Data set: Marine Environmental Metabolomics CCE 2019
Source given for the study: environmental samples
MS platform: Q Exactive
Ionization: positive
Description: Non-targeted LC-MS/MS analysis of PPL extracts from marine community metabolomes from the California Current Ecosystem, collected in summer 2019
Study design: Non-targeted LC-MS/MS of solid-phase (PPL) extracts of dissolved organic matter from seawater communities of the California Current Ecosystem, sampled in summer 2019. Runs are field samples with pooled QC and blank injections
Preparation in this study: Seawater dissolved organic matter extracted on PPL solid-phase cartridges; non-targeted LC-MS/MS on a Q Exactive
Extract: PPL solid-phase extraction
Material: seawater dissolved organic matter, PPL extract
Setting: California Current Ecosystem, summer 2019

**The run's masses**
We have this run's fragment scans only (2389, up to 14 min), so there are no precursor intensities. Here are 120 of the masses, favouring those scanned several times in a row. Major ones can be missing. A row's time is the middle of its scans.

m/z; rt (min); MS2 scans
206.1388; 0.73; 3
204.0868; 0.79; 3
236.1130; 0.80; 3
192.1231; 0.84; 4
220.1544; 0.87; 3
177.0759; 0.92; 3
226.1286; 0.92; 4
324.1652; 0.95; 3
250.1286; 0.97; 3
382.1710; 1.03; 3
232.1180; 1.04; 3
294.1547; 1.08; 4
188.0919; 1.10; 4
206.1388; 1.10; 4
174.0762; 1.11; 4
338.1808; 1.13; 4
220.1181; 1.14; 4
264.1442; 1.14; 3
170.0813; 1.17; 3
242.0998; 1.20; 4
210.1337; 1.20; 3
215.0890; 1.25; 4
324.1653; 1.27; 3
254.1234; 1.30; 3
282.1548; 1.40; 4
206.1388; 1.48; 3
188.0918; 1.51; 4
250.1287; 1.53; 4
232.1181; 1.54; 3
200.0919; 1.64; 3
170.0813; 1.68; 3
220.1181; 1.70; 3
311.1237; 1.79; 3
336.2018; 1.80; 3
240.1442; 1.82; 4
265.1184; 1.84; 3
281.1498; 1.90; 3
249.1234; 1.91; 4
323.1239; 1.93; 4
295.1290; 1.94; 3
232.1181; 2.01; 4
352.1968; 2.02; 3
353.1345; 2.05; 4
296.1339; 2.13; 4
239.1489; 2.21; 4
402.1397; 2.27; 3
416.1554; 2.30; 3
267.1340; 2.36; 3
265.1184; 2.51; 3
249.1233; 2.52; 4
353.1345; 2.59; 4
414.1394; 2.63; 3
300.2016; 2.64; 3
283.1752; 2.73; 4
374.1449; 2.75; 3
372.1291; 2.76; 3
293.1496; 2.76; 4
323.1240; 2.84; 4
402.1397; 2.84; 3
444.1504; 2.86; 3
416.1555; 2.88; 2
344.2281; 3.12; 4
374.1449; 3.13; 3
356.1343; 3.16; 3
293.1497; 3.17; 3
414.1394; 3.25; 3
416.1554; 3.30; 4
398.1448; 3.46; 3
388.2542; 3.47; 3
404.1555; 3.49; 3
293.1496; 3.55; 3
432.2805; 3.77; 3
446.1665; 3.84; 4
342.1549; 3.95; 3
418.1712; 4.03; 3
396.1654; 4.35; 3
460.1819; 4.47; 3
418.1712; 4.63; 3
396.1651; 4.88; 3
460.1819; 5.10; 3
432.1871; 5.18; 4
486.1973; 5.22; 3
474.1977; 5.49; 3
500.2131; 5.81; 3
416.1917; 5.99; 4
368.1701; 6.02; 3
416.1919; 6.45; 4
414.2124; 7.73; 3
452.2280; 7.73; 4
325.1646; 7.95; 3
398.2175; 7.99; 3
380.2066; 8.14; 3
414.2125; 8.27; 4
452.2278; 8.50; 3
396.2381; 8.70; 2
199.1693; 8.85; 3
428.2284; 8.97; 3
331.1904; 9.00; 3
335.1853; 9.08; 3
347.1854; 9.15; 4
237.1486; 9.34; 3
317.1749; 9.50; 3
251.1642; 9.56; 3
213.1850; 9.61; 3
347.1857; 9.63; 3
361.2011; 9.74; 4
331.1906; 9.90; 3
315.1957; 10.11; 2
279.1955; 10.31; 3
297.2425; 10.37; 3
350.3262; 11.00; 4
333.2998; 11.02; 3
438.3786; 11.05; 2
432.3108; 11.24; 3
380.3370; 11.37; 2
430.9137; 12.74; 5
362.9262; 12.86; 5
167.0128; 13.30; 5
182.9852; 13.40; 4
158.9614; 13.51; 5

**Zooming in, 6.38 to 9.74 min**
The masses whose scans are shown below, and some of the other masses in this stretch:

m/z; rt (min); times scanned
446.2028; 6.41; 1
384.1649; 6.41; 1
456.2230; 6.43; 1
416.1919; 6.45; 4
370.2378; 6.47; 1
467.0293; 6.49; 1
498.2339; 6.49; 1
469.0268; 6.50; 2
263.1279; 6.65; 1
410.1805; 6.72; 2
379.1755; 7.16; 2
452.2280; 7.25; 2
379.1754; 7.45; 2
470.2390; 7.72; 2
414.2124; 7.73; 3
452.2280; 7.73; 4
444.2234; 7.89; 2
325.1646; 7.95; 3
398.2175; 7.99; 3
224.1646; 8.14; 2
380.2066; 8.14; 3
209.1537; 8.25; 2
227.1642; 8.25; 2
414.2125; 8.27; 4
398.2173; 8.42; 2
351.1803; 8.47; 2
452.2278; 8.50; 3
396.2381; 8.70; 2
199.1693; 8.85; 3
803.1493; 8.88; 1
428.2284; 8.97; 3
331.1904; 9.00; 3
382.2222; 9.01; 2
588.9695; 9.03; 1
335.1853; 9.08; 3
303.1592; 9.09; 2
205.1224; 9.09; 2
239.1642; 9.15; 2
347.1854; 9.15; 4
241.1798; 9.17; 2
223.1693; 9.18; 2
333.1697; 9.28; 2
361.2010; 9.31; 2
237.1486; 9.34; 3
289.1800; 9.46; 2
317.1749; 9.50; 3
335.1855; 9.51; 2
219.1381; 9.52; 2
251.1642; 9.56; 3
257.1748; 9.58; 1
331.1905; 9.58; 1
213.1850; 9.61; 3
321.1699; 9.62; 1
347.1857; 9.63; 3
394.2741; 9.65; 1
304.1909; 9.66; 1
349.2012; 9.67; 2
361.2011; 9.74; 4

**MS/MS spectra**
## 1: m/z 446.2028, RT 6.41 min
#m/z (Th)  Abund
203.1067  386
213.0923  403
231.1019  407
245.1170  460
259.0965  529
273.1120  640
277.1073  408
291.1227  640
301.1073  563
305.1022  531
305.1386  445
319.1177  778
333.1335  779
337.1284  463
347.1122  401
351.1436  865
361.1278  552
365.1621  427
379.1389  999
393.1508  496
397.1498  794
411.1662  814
Ion C20H32NO10+, likely [M+NH4]+ of C20H28O10; structure open.
Fragment ions:
m/z 203.1067 C13H15O2+
m/z 213.0923 C14H13O2+
m/z 231.1019 C14H15O3+
m/z 301.1073 C17H17O5+
m/z 305.1386 C17H21O5+
m/z 333.1335 C18H21O6+
m/z 337.1284 C17H21O7+
m/z 397.1498 C19H25O9+
m/z 411.1662 C20H27O9+

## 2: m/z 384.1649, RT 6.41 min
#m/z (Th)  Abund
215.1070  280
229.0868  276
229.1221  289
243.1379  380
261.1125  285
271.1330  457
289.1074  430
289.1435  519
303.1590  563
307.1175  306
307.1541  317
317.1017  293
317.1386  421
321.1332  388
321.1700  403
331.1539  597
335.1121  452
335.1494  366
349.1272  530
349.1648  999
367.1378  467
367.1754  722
Ion C18H26NO8+, likely [M+NH4]+ of C18H22O8; structure open.

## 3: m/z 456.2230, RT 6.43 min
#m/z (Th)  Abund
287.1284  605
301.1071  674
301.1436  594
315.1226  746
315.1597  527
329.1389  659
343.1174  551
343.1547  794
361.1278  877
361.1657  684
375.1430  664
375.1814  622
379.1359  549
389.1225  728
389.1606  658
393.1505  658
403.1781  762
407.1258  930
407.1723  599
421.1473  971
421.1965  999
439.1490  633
The ion is C22H34NO9+.

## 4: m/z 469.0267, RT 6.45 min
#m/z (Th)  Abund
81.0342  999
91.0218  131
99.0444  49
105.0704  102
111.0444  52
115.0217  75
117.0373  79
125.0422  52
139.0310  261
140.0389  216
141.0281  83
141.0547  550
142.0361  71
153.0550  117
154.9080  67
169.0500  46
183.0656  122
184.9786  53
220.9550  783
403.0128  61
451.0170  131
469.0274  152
Neutral losses: H2O to 451.0170. By mass alone: 153.0550 C8H9O3+, 141.0547 C7H9O3+, 111.0444 C6H7O2+, 105.0704 C8H9+, 81.0342 C5H5O+.

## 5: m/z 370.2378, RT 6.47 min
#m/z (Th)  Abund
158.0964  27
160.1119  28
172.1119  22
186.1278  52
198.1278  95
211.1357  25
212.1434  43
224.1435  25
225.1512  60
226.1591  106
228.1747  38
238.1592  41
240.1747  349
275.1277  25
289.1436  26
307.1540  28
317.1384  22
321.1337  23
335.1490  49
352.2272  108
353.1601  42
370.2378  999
Ion C23H32NO3+, likely [M+H]+ of C23H31NO3; structure open.
Fragment ions:
m/z 158.0964 C11H12N+
m/z 160.1119 C11H14N+
m/z 172.1119 C12H14N+
m/z 186.1278 C13H16N+
m/z 198.1278 C14H16N+
m/z 212.1434 C15H18N+
m/z 224.1435 C16H18N+
m/z 225.1512 C16H19N+•
m/z 226.1591 C16H20N+
m/z 228.1747 C16H22N+
m/z 238.1592 C17H20N+
m/z 240.1747 C17H22N+
m/z 370.2378 C23H32NO3+ (precursor)

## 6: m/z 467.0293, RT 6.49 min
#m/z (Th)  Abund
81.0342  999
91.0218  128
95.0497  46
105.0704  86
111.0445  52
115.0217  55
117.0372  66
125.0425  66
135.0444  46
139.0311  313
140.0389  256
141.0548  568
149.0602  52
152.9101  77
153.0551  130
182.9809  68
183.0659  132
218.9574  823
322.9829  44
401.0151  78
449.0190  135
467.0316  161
By mass alone: 153.0551 C8H9O3+, 141.0548 C7H9O3+, 111.0445 C6H7O2+, 105.0704 C8H9+, 81.0342 C5H5O+.

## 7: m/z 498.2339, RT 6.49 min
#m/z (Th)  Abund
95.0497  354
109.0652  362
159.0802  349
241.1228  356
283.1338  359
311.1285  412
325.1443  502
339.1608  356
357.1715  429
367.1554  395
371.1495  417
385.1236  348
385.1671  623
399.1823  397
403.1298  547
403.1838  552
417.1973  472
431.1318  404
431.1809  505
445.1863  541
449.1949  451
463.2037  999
The ion is C24H36NO10+.

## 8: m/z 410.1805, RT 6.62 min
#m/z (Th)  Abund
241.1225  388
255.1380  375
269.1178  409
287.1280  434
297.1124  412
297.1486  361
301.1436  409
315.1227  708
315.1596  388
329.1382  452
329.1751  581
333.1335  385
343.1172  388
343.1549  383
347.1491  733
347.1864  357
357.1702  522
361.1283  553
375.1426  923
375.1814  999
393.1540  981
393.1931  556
The ion is C20H28NO8+.

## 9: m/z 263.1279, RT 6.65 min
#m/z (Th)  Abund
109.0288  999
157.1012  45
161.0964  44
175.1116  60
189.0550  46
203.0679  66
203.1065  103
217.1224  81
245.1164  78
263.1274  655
Ion C15H19O4+, likely [M+H]+ of C15H18O4; structure open.
Fragment ions:
m/z 109.0288 C6H5O2+
m/z 157.1012 C12H13+
m/z 161.0964 C11H13O+
m/z 175.1116 C12H15O+
m/z 189.0550 C11H9O3+
m/z 203.1065 C13H15O2+
m/z 217.1224 C14H17O2+
m/z 263.1274 C15H19O4+ (precursor)

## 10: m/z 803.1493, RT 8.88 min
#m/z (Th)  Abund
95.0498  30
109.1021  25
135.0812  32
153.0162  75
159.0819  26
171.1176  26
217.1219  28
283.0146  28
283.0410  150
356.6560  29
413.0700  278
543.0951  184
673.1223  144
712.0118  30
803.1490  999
By mass alone: 171.1176 C13H15+, 135.0812 C9H11O+, 95.0498 C6H7O+.

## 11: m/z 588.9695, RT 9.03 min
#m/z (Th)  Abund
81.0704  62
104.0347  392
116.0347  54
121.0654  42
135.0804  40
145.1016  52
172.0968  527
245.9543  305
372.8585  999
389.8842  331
By mass alone: 145.1016 C11H13+, 116.0347 C4H6NO3+, 104.0347 C3H6NO3+, 81.0704 C6H9+.

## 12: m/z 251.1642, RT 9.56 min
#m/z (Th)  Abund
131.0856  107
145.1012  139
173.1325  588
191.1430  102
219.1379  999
Ion C15H23O3+, likely [M+H]+ of C15H22O3; structure open.
Fragment ions:
m/z 131.0856 C10H11+
m/z 145.1012 C11H13+
m/z 173.1325 C13H17+
m/z 191.1430 C13H19O+
m/z 219.1379 C14H19O2+
Candidates for C15H22O3 [M+H]+, with the chance of each:
C=C1C2CCC(C)(C)C1CCC(=O)C2C(=O)OC (0.06)
3-(2-adamantyl)-2-(methoxymethyl)prop-2-enoic acid, COCC(=CC1C2CC3CC(C2)CC1C3)C(=O)O (0.04)
not listed (0.90)

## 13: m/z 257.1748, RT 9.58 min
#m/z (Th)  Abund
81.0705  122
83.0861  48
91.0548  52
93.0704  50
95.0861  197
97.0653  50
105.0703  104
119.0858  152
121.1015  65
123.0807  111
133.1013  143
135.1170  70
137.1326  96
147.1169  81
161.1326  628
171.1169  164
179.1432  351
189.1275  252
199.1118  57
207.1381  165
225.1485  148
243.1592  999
A weak lead: FA 13:2;O2 methyl ester, C14H24O4, [M+H]+.
Fragment ions:
m/z 81.0705 C6H9+
m/z 83.0861 C6H11+
m/z 91.0548 C7H7+
m/z 93.0704 C7H9+
m/z 95.0861 C7H11+
m/z 97.0653 C6H9O+
m/z 105.0703 C8H9+
m/z 119.0858 C9H11+
m/z 121.1015 C9H13+
m/z 123.0807 C8H11O+
m/z 133.1013 C10H13+
m/z 135.1170 C10H15+
m/z 137.1326 C10H17+
m/z 147.1169 C11H15+
m/z 161.1326 C12H17+
m/z 171.1169 C13H15+
m/z 179.1432 C12H19O+
m/z 189.1275 C13H17O+
m/z 207.1381 C13H19O2+
m/z 225.1485 C13H21O3+
m/z 243.1592 C13H23O4+

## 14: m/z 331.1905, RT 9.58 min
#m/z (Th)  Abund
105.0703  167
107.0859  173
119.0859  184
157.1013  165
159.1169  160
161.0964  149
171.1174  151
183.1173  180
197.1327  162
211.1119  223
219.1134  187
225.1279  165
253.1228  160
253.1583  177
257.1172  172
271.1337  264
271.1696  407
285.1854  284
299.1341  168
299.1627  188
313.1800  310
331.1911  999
The ion is C20H27O4+.
Fragment ions:
m/z 105.0703 C8H9+
m/z 107.0859 C8H11+
m/z 119.0859 C9H11+
m/z 157.1013 C12H13+
m/z 159.1169 C12H15+
m/z 161.0964 C11H13O+
m/z 171.1174 C13H15+
m/z 183.1173 C14H15+
m/z 197.1327 C15H17+
m/z 211.1119 C15H15O+
m/z 225.1279 C16H17O+
m/z 253.1228 C17H17O2+
m/z 257.1172 C16H17O3+
m/z 271.1337 C17H19O3+
m/z 271.1696 C18H23O2+
m/z 285.1854 C19H25O2+
m/z 313.1800 C20H25O3+
m/z 331.1911 C20H27O4+ (precursor)

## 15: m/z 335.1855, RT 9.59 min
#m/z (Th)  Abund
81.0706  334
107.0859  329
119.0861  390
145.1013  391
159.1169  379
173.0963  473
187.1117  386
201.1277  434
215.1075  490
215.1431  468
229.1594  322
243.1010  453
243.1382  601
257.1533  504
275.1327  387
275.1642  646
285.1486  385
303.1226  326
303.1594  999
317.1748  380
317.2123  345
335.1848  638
The ion is C19H27O5+.
Fragment ions:
m/z 81.0706 C6H9+
m/z 107.0859 C8H11+
m/z 119.0861 C9H11+
m/z 145.1013 C11H13+
m/z 159.1169 C12H15+
m/z 173.0963 C12H13O+
m/z 187.1117 C13H15O+
m/z 201.1277 C14H17O+
m/z 215.1075 C14H15O2+
m/z 215.1431 C15H19O+
m/z 229.1594 C16H21O+
m/z 243.1382 C16H19O2+
m/z 275.1642 C17H23O3+
m/z 285.1486 C18H21O3+
m/z 303.1594 C18H23O4+
m/z 335.1848 C19H27O5+ (precursor)

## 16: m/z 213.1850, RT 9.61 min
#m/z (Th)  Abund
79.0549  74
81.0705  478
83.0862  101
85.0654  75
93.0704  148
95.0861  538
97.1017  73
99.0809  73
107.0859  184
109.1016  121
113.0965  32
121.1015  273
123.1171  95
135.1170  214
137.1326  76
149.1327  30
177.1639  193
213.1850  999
Ion C13H25O2+, likely [M+H]+ of C13H24O2; structure open.
Fragment ions:
m/z 79.0549 C6H7+
m/z 81.0705 C6H9+
m/z 83.0862 C6H11+
m/z 85.0654 C5H9O+
m/z 93.0704 C7H9+
m/z 95.0861 C7H11+
m/z 97.1017 C7H13+
m/z 99.0809 C6H11O+
m/z 107.0859 C8H11+
m/z 109.1016 C8H13+
m/z 113.0965 C7H13O+
m/z 123.1171 C9H15+
m/z 135.1170 C10H15+
m/z 137.1326 C10H17+
m/z 149.1327 C11H17+
m/z 177.1639 C13H21+
m/z 213.1850 C13H25O2+ (precursor)

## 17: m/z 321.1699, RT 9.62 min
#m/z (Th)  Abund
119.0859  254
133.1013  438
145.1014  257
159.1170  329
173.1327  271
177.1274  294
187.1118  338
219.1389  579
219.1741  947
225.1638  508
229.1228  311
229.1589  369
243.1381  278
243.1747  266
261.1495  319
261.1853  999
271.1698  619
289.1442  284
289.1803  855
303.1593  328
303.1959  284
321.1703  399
Ion C18H25O5+, likely [M+H]+ of C18H24O5; structure open.
Fragment ions:
m/z 119.0859 C9H11+
m/z 133.1013 C10H13+
m/z 145.1014 C11H13+
m/z 159.1170 C12H15+
m/z 173.1327 C13H17+
m/z 177.1274 C12H17O+
m/z 187.1118 C13H15O+
m/z 219.1389 C14H19O2+
m/z 219.1741 C15H23O+
m/z 225.1638 C17H21+
m/z 229.1228 C15H17O2+
m/z 229.1589 C16H21O+
m/z 243.1381 C16H19O2+
m/z 243.1747 C17H23O+
m/z 261.1495 C16H21O3+
m/z 289.1442 C17H21O4+
m/z 303.1593 C18H23O4+
m/z 321.1703 C18H25O5+ (precursor)

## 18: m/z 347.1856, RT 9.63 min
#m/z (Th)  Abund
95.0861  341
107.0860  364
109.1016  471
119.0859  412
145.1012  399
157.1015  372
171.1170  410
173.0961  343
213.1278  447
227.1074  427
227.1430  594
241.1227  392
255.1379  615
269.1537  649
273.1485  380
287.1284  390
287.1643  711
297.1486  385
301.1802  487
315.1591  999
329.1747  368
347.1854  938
The ion is C20H27O5+.
Fragment ions:
m/z 95.0861 C7H11+
m/z 107.0860 C8H11+
m/z 109.1016 C8H13+
m/z 119.0859 C9H11+
m/z 145.1012 C11H13+
m/z 157.1015 C12H13+
m/z 171.1170 C13H15+
m/z 173.0961 C12H13O+
m/z 213.1278 C15H17O+
m/z 227.1074 C15H15O2+
m/z 227.1430 C16H19O+
m/z 241.1227 C16H17O2+
m/z 255.1379 C17H19O2+
m/z 269.1537 C18H21O2+
m/z 287.1284 C17H19O4+
m/z 287.1643 C18H23O3+
m/z 297.1486 C19H21O3+
m/z 301.1802 C19H25O3+
m/z 347.1854 C20H27O5+ (precursor)

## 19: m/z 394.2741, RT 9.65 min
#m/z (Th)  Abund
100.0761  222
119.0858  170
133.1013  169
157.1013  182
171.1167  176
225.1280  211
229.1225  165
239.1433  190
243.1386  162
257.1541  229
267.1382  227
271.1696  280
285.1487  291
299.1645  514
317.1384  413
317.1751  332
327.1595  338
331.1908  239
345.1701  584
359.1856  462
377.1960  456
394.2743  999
By mass alone: 157.1013 C12H13+, 133.1013 C10H13+, 119.0858 C9H11+, 100.0761 C5H10NO+.

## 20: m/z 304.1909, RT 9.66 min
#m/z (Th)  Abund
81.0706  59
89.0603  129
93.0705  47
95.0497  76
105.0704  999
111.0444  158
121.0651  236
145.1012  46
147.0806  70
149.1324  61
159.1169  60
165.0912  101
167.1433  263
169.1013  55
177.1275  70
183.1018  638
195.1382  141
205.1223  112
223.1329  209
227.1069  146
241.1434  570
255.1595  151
Ion C18H26NO3+, likely [M+NH4]+ of C18H22O3; structure open.
Fragment ions:
m/z 81.0706 C6H9+
m/z 93.0705 C7H9+
m/z 95.0497 C6H7O+
m/z 105.0704 C8H9+
m/z 111.0444 C6H7O2+
m/z 121.0651 C8H9O+
m/z 145.1012 C11H13+
m/z 147.0806 C10H11O+
m/z 149.1324 C11H17+
m/z 159.1169 C12H15+
m/z 165.0912 C10H13O2+
m/z 167.1433 C11H19O+
m/z 169.1013 C13H13+
m/z 177.1275 C12H17O+
m/z 183.1018 C10H15O3+
m/z 195.1382 C12H19O2+
m/z 205.1223 C13H17O2+
m/z 223.1329 C13H19O3+
m/z 227.1069 C15H15O2+

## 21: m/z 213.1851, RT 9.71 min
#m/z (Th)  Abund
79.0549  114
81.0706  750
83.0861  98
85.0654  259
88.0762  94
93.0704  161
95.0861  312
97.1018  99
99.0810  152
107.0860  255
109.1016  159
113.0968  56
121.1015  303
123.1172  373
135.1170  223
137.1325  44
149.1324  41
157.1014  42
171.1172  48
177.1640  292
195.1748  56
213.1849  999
The ion is C13H25O2+.
Fragment ions:
m/z 79.0549 C6H7+
m/z 81.0706 C6H9+
m/z 83.0861 C6H11+
m/z 85.0654 C5H9O+
m/z 93.0704 C7H9+
m/z 95.0861 C7H11+
m/z 97.1018 C7H13+
m/z 99.0810 C6H11O+
m/z 107.0860 C8H11+
m/z 109.1016 C8H13+
m/z 113.0968 C7H13O+
m/z 123.1172 C9H15+
m/z 135.1170 C10H15+
m/z 137.1325 C10H17+
m/z 149.1324 C11H17+
m/z 177.1640 C13H21+
m/z 195.1748 C13H23O+
m/z 213.1849 C13H25O2+ (precursor)

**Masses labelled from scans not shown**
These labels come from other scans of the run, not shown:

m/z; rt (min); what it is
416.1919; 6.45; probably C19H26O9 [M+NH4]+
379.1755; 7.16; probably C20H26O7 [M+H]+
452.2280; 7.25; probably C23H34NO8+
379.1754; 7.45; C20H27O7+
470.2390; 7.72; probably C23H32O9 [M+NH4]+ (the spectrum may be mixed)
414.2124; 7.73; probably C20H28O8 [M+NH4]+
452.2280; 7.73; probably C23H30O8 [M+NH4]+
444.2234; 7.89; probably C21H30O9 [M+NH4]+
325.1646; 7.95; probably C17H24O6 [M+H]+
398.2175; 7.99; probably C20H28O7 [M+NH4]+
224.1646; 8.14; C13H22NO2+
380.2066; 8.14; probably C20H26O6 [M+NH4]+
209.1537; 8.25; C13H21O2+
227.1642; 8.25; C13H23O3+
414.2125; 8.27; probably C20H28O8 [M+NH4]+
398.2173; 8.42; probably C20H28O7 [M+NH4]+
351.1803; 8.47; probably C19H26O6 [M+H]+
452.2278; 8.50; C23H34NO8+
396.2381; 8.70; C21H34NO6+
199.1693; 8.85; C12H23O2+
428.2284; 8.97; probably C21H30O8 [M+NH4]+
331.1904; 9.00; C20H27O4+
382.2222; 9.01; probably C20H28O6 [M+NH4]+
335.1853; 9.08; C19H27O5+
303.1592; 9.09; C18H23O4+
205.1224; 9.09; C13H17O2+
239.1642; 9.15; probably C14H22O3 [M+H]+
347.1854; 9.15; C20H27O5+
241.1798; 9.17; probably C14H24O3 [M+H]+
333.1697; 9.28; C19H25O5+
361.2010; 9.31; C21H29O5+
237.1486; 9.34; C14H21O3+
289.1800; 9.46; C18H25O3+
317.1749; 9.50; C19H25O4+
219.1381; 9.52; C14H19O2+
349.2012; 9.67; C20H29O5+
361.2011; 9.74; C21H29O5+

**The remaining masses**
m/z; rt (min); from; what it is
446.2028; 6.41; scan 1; probably C20H28O10 [M+NH4]+
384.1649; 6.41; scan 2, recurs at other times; probably C18H22O8 [M+NH4]+ (perhaps background, or a peak's tail)
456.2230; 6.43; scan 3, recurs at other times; probably C22H34NO9+ (perhaps background, or a peak's tail)
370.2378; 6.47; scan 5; probably C23H31NO3 [M+H]+
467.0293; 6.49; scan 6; unknown
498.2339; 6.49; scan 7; probably C24H36NO10+
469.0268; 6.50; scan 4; unknown
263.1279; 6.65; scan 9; probably C15H18O4 [M+H]+
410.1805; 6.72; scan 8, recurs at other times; probably C20H28NO8+ (perhaps background, or a peak's tail)
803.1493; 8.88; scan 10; unknown
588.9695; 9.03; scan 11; unknown
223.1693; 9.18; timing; probably [M+H-H2O]+ of the molecule that gives 241.1798 (C14H24O3)
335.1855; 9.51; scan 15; C19H27O5+
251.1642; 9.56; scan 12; probably C15H22O3 [M+H]+
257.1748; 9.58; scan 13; tentatively FA 13:2;O2 methyl ester, C14H24O4 [M+H]+
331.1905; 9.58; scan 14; C20H27O4+
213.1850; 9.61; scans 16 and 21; probably C13H24O2 [M+H]+
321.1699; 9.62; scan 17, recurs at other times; probably C18H24O5 [M+H]+ (perhaps background, or a peak's tail)
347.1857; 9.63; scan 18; C20H27O5+
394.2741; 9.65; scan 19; unknown
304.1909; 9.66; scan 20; probably C18H22O3 [M+NH4]+

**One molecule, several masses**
- At 9.17 min, 2 masses probably come from one molecule, C14H24O3: 241.1798 [M+H]+ and 223.1693 [M+H-H2O]+.